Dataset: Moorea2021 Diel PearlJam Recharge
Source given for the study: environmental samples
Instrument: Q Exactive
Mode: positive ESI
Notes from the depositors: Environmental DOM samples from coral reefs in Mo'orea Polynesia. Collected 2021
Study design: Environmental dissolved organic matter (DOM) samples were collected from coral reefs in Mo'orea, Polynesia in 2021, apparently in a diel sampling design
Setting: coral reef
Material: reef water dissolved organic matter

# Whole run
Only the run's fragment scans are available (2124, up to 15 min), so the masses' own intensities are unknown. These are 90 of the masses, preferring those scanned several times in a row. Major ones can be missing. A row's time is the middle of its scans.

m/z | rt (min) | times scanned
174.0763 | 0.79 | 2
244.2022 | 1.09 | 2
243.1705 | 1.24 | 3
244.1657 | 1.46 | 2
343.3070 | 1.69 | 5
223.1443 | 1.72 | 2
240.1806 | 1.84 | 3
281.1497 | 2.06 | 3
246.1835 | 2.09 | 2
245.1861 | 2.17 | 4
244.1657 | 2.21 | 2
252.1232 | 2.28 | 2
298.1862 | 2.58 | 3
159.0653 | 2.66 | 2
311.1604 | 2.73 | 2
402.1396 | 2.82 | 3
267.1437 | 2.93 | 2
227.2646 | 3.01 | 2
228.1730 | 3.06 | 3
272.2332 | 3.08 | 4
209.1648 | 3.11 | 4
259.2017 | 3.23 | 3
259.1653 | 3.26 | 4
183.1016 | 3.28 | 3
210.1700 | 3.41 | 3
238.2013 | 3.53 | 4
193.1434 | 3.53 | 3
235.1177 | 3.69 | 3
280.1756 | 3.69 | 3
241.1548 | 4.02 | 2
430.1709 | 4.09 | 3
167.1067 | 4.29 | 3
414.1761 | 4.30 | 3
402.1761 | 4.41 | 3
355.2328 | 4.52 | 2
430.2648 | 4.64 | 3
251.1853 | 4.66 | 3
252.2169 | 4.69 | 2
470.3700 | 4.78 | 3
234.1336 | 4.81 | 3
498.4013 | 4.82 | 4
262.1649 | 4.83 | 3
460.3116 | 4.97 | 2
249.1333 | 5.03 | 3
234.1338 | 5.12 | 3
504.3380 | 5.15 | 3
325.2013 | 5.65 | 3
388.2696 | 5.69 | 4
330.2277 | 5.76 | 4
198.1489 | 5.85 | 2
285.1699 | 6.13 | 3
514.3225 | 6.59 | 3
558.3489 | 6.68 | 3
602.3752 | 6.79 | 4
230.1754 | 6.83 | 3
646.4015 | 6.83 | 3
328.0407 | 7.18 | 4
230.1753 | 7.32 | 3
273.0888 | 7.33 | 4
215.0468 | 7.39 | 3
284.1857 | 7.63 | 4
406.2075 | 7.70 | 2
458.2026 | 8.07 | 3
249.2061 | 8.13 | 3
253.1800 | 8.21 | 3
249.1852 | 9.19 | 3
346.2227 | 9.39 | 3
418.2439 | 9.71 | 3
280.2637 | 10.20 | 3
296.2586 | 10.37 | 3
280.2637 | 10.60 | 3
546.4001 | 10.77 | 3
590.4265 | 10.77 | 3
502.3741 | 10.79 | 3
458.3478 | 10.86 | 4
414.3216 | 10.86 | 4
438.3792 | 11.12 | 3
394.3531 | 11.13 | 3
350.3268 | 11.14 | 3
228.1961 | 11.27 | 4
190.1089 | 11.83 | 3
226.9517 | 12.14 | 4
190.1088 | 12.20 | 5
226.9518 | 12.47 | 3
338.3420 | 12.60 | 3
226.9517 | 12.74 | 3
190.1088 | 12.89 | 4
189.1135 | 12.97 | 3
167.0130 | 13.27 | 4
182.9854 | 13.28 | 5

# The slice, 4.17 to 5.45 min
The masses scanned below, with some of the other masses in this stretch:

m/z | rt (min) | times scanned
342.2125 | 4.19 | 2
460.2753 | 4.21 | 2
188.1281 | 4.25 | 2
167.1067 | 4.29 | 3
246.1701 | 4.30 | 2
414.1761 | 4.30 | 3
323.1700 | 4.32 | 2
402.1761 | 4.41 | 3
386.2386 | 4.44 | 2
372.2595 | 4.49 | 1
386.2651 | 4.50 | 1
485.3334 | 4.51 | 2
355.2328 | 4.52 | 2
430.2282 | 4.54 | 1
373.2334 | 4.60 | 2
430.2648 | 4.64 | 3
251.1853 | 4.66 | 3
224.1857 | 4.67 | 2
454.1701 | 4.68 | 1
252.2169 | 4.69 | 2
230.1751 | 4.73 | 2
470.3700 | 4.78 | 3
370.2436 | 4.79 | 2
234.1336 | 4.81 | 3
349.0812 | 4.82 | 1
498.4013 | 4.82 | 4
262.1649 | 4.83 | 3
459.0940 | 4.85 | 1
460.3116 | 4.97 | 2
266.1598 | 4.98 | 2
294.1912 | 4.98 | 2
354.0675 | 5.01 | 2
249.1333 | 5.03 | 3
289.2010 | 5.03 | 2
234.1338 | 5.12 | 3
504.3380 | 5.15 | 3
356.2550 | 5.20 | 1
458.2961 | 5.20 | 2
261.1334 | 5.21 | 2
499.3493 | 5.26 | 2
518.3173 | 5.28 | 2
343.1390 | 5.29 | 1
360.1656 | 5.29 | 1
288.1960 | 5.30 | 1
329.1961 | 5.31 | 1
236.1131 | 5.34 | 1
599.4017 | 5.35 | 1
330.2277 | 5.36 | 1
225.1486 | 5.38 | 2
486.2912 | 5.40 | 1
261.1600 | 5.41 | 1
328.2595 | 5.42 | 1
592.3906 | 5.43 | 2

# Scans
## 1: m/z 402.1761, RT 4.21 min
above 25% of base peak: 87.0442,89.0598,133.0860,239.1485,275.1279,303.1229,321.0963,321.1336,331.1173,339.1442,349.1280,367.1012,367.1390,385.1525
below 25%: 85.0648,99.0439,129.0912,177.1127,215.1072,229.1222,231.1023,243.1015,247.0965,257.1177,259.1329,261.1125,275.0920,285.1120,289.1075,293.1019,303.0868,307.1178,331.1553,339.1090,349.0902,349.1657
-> C18H28NO9+; most likely C18H24O9 as [M+NH4]+. No structure assigned. Confidence 0.99.
Assigned peaks: 367.1390 C18H23O8+ (loss of H2O + NH3); 349.1280 C18H21O7+ (loss of 2 H2O + NH3); 339.1442 C17H23O7+ (loss of CH5NO2); 339.1090 C16H19O8+; 331.1173 C18H19O6+; 321.1336 C17H21O6+; 321.0963 C16H17O7+; 307.1178 C16H19O6+; 303.1229 C17H19O5+; 303.0868 C16H15O6+; 293.1019 C15H17O6+; 289.1075 C16H17O5+; 285.1120 C17H17O4+; 275.1279 C16H19O4+; 275.0920 C15H15O5+; 261.1125 C15H17O4+; 259.1329 C16H19O3+; 257.1177 C16H17O3+; 243.1015 C15H15O3+; 239.1485 C10H23O6+; 229.1222 C15H17O2+; 215.1072 C14H15O2+; 177.1127 C8H17O4+; 133.0860 C6H13O3+; 129.0912 C7H13O2+; 99.0439 C5H7O2+; 89.0598 C4H9O2+; 87.0442 C4H7O2+; 85.0648 C5H9O+

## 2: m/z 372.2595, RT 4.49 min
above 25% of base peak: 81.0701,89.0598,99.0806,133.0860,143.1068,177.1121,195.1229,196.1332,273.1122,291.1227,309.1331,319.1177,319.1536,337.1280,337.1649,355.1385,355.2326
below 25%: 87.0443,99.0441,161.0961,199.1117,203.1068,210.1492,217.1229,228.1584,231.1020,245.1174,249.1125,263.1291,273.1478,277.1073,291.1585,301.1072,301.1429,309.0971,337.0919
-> Mass differences fit NH3 to 355.2326. Low-mass fragments fit 143.1068 C8H15O2+, 133.0860 C6H13O3+, 99.0806 C6H11O+, 99.0441 C5H7O2+, 89.0598 C4H9O2+, 87.0443 C4H7O2+, 81.0701 C6H9+. Often a marker: 133.0860 (polyethylene glycol unit), 89.0598 (polyethylene glycol unit); isomers are possible.

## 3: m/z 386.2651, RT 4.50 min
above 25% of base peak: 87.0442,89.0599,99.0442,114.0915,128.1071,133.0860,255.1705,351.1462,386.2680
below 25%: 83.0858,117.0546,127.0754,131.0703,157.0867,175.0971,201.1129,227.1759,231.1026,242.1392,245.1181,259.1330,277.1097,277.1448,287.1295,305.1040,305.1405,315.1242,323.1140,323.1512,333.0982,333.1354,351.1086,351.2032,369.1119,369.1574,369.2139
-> Ion formula probably C19H36N3O5+. Confidence 0.56.
Assigned peaks: 386.2680 C19H36N3O5+ (precursor); 255.1705 C13H23N2O3+; 242.1392 C12H20NO4+; 227.1759 C12H23N2O2+; 201.1129 C10H17O4+; 175.0971 C8H15O4+; 157.0867 C8H13O3+; 131.0703 C6H11O3+; 128.1071 C7H14NO+; 127.0754 C7H11O2+; 117.0546 C5H9O3+; 114.0915 C6H12NO+; 99.0442 C5H7O2+; 87.0442 C4H7O2+; 83.0858 C6H11+

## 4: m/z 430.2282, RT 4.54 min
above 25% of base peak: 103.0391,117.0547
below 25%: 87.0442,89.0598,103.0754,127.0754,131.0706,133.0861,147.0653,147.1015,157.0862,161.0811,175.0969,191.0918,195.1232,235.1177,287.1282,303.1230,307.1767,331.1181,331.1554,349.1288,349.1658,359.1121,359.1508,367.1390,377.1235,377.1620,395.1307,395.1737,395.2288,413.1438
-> C17H36NO11+; most likely C17H32O11 as [M+NH4]+. No structure assigned. Confidence 0.98.
Assigned peaks: 161.0811 C7H13O4+; 147.0653 C6H11O4+; 133.0861 C6H13O3+; 127.0754 C7H11O2+; 117.0547 C5H9O3+; 103.0754 C5H11O2+; 103.0391 C4H7O3+; 89.0598 C4H9O2+; 87.0442 C4H7O2+
Structure candidates for C17H32O11 [M+NH4]+, most likely first: COC(=O)COCCOCCOCCOCCOCCOCCOCC(=O)O (0.44); none of these (0.56)

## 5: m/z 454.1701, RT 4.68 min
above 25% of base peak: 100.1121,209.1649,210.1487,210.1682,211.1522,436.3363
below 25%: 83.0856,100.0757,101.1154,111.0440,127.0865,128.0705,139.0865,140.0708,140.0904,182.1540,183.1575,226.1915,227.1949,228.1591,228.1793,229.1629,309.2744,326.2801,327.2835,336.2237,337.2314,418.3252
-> Low-mass fragments fit 139.0865 C7H11N2O+, 128.0705 C6H10NO2+, 111.0440 C6H7O2+, 100.1121 C6H14N+, 83.0856 C6H11+.

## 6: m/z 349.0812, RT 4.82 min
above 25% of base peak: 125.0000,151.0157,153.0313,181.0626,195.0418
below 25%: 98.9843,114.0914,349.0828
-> Not annotated.

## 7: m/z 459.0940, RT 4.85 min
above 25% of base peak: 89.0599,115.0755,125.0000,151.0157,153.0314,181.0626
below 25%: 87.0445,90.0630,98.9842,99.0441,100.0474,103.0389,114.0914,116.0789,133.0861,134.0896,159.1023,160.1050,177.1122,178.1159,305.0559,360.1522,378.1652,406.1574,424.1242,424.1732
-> Low-mass fragments fit 133.0861 C6H13O3+, 115.0755 C6H11O2+, 99.0441 C5H7O2+, 89.0599 C4H9O2+. Often a marker: 133.0861 (polyethylene glycol unit), 89.0599 (polyethylene glycol unit); isomers are possible.

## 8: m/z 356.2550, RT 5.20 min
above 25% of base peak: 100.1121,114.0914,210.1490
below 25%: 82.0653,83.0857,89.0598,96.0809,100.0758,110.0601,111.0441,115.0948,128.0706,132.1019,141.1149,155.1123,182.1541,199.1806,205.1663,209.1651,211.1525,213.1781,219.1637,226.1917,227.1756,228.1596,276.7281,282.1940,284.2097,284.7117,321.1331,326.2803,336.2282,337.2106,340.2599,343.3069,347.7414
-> Ranked ion formulas (unconfirmed): C18H34N3O4+ 0.23. Low-mass fragments fit 128.0706 C6H10NO2+, 114.0914 C6H12NO+, 111.0441 C6H7O2+, 100.1121 C6H14N+, 100.0758 C5H10NO+, 89.0598 C4H9O2+, 83.0857 C6H11+.

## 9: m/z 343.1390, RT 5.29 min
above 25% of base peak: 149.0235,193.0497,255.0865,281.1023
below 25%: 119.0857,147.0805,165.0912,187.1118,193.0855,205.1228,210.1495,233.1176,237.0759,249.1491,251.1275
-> [M+H]+ of C16H22O8; a weak lead is bis[2-(2-hydroxyethoxy)ethyl] benzene-1,4-dicarboxylate, O=C(OCCOCCO)c1ccc(C(=O)OCCOCCO)cc1 or something close to it. Confidence 0.51.
Assigned peaks: 281.1023 C14H17O6+ (loss of C2H6O2); 255.0865 C12H15O6+ (loss of C4H8O2); 237.0759 C12H13O5+; 193.0497 C10H9O4+; 149.0235 C8H5O3+
Structure candidates for C16H22O8 [M+H]+, most likely first: bis[2-(2-hydroxyethoxy)ethyl] benzene-1,4-dicarboxylate, O=C(OCCOCCO)c1ccc(C(=O)OCCOCCO)cc1 (0.27); bis[2-(2-hydroxyethoxy)ethyl] benzene-1,3-dicarboxylate, O=C(OCCOCCO)c1cccc(C(=O)OCCOCCO)c1 (0.06); none of these (0.67)

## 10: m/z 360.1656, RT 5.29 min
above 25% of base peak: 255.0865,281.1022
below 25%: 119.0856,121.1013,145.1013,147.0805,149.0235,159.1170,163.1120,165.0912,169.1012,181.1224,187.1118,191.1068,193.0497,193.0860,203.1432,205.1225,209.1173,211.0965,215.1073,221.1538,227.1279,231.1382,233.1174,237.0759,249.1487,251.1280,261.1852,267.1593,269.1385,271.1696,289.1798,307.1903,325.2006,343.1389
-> Appears at about the same time as scan 9, and together they fit one molecule, C16H22O8, as [M+H]+ there and [M+NH4]+ here. [M+NH4]+ of C16H22O8; a weak lead is bis[2-(2-hydroxyethoxy)ethyl] benzene-1,4-dicarboxylate, O=C(OCCOCCO)c1ccc(C(=O)OCCOCCO)cc1 or something close to it. Confidence 0.51.
Assigned peaks: 281.1022 C14H17O6+; 267.1593 C15H23O4+ (loss of CH3NO4); 255.0865 C12H15O6+; 251.1280 C14H19O4+; 249.1487 C15H21O3+; 233.1174 C14H17O3+; 231.1382 C15H19O2+; 227.1279 C12H19O4+; 221.1538 C14H21O2+; 211.0965 C11H15O4+; 209.1173 C12H17O3+; 205.1225 C13H17O2+; 203.1432 C14H19O+; 193.0860 C11H13O3+; 193.0497 C10H9O4+; 191.1068 C12H15O2+; 187.1118 C13H15O+; 181.1224 C11H17O2+; 165.0912 C10H13O2+; 149.0235 C8H5O3+; 147.0805 C10H11O+; 119.0856 C9H11+
Structure candidates for C16H22O8 [M+NH4]+, most likely first: bis[2-(2-hydroxyethoxy)ethyl] benzene-1,4-dicarboxylate, O=C(OCCOCCO)c1ccc(C(=O)OCCOCCO)cc1 (0.27); bis[2-(2-hydroxyethoxy)ethyl] benzene-1,3-dicarboxylate, O=C(OCCOCCO)c1cccc(C(=O)OCCOCCO)c1 (0.06); none of these (0.67)

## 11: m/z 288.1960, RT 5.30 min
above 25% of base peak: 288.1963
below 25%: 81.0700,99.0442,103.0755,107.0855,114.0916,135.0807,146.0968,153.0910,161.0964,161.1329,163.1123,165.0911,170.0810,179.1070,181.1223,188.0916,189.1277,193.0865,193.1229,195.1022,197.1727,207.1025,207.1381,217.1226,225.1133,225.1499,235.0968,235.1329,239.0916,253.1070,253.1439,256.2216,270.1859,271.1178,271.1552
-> Mass differences fit H2O to 270.1859. Low-mass fragments fit 163.1123 C11H15O+, 161.1329 C12H17+, 146.0968 C10H12N+, 135.0807 C9H11O+, 114.0916 C6H12NO+, 107.0855 C8H11+, 103.0755 C5H11O2+, 99.0442 C5H7O2+, 81.0700 C6H9+.

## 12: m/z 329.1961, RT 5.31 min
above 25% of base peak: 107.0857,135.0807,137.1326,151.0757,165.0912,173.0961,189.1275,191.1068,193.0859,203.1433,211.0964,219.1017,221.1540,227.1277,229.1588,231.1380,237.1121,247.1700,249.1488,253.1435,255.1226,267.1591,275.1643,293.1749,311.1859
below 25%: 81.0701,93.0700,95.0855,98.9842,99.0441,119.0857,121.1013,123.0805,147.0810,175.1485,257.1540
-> C17H29O6+; most likely C17H28O6 as [M+H]+. No structure assigned. Confidence 0.97.
Assigned peaks: 311.1859 C17H27O5+ (loss of H2O); 293.1749 C17H25O4+ (loss of 2 H2O); 275.1643 C17H23O3+ (loss of 3 H2O); 267.1591 C15H23O4+ (loss of C2H6O2); 257.1540 C17H21O2+; 255.1226 C13H19O5+ (loss of C4H10O); 253.1435 C14H21O4+ (loss of C3H8O2); 249.1488 C15H21O3+; 247.1700 C16H23O2+; 231.1380 C15H19O2+; 229.1588 C16H21O+; 227.1277 C12H19O4+; 221.1540 C14H21O2+; 211.0964 C11H15O4+; 203.1433 C14H19O+; 175.1485 C13H19+; 173.0961 C12H13O+; 165.0912 C10H13O2+; 151.0757 C9H11O2+; 147.0810 C10H11O+; 137.1326 C10H17+; 135.0807 C9H11O+; 123.0805 C8H11O+; 121.1013 C9H13+; 119.0857 C9H11+; 107.0857 C8H11+; 99.0441 C5H7O2+; 95.0855 C7H11+; 93.0700 C7H9+; 81.0701 C6H9+

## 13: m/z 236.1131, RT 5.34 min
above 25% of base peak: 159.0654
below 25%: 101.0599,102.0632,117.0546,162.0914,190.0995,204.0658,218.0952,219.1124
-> [M+NH4]+ of C9H14O6, probably triacetin, CC(=O)OCC(COC(C)=O)OC(C)=O. Confidence 0.71.
Assigned peaks: 159.0654 C7H11O4+ (loss of C2H7NO2); 101.0599 C5H9O2+
Structure candidates for C9H14O6 [M+NH4]+, most likely first: triacetin, CC(=O)OCC(COC(C)=O)OC(C)=O (0.71); 1,1-diacetyloxypropan-2-yl acetate, CC(=O)OC(C)C(OC(C)=O)OC(C)=O (0.10); none of these (0.19)

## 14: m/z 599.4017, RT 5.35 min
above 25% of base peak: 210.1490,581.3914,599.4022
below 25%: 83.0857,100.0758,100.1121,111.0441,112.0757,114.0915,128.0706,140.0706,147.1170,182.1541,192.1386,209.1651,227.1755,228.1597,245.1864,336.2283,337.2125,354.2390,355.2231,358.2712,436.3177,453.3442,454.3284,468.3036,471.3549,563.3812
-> [M+H]+ of C30H54N4O8; a weak lead is O=C(O)CCCCCNC(=O)CCCCCNC(=O)CCCCCNC(=O)CCCCCNC(=O)CCCCC(=O)O or something close to it. Confidence 0.52.
Assigned peaks: 599.4022 C30H55N4O8+ (precursor); 581.3914 C30H53N4O7+ (loss of H2O); 563.3812 C30H51N4O6+ (loss of 2 H2O); 454.3284 C24H44N3O5+; 436.3177 C24H42N3O4+; 355.2231 C18H31N2O5+; 337.2125 C18H29N2O4+; 336.2283 C18H30N3O3+; 245.1864 C12H25N2O3+; 228.1597 C12H22NO3+; 227.1755 C12H23N2O2+; 210.1490 C12H20NO2+; 209.1651 C12H21N2O+; 182.1541 C11H20NO+; 140.0706 C7H10NO2+; 128.0706 C6H10NO2+; 114.0915 C6H12NO+; 111.0441 C6H7O2+; 100.1121 C6H14N+
Structure candidates for C30H54N4O8 [M+H]+, most likely first: O=C(O)CCCCCNC(=O)CCCCCNC(=O)CCCCCNC(=O)CCCCCNC(=O)CCCCC(=O)O (0.13); none of these (0.87)

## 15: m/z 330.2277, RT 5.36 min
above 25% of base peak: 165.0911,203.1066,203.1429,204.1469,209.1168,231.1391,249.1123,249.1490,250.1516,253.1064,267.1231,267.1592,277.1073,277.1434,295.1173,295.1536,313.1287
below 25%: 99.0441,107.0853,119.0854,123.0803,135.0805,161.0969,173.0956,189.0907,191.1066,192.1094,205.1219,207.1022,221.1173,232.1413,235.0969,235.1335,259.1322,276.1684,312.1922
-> [M+NH4]+ of C17H28O5; a weak lead is Arteether, CCOC1OC2OC3(C)CCC4C(C)CCC(C1C)C24OO3 or something close to it. Some main peaks are unassigned, so the spectrum may be mixed.

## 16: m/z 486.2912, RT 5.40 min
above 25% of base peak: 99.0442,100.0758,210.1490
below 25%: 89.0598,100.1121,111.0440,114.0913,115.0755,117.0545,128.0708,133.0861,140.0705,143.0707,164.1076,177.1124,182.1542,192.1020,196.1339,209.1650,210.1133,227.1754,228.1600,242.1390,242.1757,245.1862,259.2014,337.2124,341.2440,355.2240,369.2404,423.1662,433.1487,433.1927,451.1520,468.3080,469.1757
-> The ion is C21H44NO11+. A better scan would help confirm this. Confidence 0.95.
Assigned peaks: 242.1390 C12H20NO4+; 228.1600 C12H22NO3+; 210.1490 C12H20NO2+; 210.1133 C11H16NO3+; 192.1020 C11H14NO2+; 182.1542 C11H20NO+; 164.1076 C10H14NO+; 133.0861 C6H13O3+; 115.0755 C6H11O2+; 111.0440 C6H7O2+; 99.0442 C5H7O2+; 89.0598 C4H9O2+

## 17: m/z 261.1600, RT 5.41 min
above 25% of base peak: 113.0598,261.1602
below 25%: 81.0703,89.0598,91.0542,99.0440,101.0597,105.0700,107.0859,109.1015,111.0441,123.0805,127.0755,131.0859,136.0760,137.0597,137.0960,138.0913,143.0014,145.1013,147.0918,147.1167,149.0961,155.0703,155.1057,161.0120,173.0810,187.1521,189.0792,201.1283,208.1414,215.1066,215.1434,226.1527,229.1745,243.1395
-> Ion formula probably C15H21N2O2+. The call may need more than this one scan. Confidence 0.64.
Assigned peaks: 261.1602 C15H21N2O2+ (precursor); 215.1066 C14H15O2+ (loss of CH6N2); 201.1283 C14H17O+ (loss of CH4N2O); 149.0961 C10H13O+; 147.1167 C11H15+; 147.0918 C9H11N2+; 145.1013 C11H13+; 138.0913 C8H12NO+; 137.0960 C9H13O+; 137.0597 C8H9O2+; 136.0760 C8H10NO+; 131.0859 C10H11+; 127.0755 C7H11O2+; 123.0805 C8H11O+; 113.0598 C6H9O2+; 111.0441 C6H7O2+; 109.1015 C8H13+; 107.0859 C8H11+; 105.0700 C8H9+; 101.0597 C5H9O2+; 99.0440 C5H7O2+; 91.0542 C7H7+; 81.0703 C6H9+
Structure candidates for C15H21N2O2 [M]+, most likely first: COC(=O)C(Cc1c[nH]c2ccccc12)[N+](C)(C)C (0.38); none of these (0.62)

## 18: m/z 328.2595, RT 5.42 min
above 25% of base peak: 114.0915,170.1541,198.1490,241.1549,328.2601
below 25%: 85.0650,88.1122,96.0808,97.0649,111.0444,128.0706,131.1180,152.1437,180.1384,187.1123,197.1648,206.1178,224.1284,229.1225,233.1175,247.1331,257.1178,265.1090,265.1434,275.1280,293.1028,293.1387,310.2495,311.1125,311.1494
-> C17H34N3O3+; most likely C17H33N3O3 as [M+H]+. No structure assigned. Confidence 0.88.
Assigned peaks: 328.2601 C17H34N3O3+ (precursor); 241.1549 C12H21N2O3+ (loss of C5H13N); 198.1490 C11H20NO2+; 197.1648 C11H21N2O+; 170.1541 C10H20NO+; 131.1180 C6H15N2O+; 128.0706 C6H10NO2+; 114.0915 C6H12NO+; 96.0808 C6H10N+; 88.1122 C5H14N+

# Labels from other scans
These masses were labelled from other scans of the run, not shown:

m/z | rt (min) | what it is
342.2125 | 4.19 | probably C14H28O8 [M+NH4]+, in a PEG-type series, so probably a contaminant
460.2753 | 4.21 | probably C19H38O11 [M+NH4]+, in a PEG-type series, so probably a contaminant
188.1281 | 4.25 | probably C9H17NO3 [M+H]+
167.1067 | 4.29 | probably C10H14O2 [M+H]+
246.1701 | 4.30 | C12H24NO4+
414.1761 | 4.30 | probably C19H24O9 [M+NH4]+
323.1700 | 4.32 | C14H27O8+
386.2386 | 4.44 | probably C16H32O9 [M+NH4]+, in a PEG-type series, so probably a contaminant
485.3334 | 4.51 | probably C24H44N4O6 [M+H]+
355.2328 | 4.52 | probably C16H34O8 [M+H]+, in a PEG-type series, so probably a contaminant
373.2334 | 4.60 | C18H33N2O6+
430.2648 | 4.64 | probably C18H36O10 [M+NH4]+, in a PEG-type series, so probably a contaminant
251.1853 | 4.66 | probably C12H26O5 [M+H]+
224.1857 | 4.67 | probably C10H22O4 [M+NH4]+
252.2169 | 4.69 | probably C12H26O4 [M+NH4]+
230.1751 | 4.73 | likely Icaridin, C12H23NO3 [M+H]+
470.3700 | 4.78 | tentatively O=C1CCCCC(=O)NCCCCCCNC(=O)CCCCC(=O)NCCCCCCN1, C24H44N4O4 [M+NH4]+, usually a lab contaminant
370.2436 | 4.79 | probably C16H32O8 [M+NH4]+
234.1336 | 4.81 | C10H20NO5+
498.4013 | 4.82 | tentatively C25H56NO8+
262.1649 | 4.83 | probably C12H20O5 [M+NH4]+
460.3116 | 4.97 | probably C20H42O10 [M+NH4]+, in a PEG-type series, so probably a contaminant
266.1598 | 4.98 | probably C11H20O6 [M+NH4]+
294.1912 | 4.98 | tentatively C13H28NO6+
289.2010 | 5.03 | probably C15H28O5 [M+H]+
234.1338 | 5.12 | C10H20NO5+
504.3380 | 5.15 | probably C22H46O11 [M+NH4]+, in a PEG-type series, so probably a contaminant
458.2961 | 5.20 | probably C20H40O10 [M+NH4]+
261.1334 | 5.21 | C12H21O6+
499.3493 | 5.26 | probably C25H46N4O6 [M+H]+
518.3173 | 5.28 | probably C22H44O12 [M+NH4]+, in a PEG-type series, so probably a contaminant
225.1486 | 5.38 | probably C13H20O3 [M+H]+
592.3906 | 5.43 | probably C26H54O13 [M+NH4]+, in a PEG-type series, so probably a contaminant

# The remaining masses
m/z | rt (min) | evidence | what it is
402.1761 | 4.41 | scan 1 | probably C18H24O9 [M+NH4]+
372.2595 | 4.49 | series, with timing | probably [M+NH4]+ of the molecule that gives 355.2328 (C16H34O8), in a PEG-type series, so probably a contaminant
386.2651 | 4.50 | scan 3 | tentatively C19H36N3O5+
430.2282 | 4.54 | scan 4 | probably C17H32O11 [M+NH4]+
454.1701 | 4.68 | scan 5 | not assigned
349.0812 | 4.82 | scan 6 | not assigned
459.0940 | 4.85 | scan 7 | not assigned
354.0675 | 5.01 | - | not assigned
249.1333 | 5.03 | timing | probably [M+H]+ of the molecule that gives 266.1598 (C11H20O6)
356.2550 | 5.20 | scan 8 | not assigned
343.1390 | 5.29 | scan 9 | tentatively bis[2-(2-hydroxyethoxy)ethyl] benzene-1,4-dicarboxylate or an isomer, C16H22O8 [M+H]+, usually a lab contaminant
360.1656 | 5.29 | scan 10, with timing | probably [M+NH4]+ of the molecule that gives 343.1390 (C16H22O8), usually a lab contaminant
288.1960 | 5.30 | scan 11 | not assigned
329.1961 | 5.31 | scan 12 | probably C17H28O6 [M+H]+
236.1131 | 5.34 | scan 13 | likely triacetin, C9H14O6 [M+NH4]+
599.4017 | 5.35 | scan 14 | tentatively O=C(O)CCCCCNC(=O)CCCCCNC(=O)CCCCCNC(=O)CCCCCNC(=O)CCCCC(=O)O or an isomer, C30H54N4O8 [M+H]+, usually a lab contaminant
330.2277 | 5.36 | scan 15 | tentatively Arteether or an isomer, C17H28O5 [M+NH4]+ (the spectrum may be mixed)
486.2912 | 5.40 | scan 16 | probably C21H44NO11+
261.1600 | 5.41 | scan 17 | tentatively C15H21N2O2+
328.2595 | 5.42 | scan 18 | probably C17H33N3O3 [M+H]+

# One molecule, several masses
- At 4.52 min, 2 masses probably come from one molecule, C16H34O8, in a PEG-type series, so probably a contaminant: 355.2328 [M+H]+ and 372.2595 [M+NH4]+.
- At 4.98 min, 2 masses probably come from one molecule, C11H20O6: 266.1598 [M+NH4]+ and 249.1333 [M+H]+.
- At 5.29 min, 2 masses probably come from one molecule, tentatively bis[2-(2-hydroxyethoxy)ethyl] benzene-1,4-dicarboxylate or an isomer (C16H22O8), usually a lab contaminant: 343.1390 [M+H]+ and 360.1656 [M+NH4]+.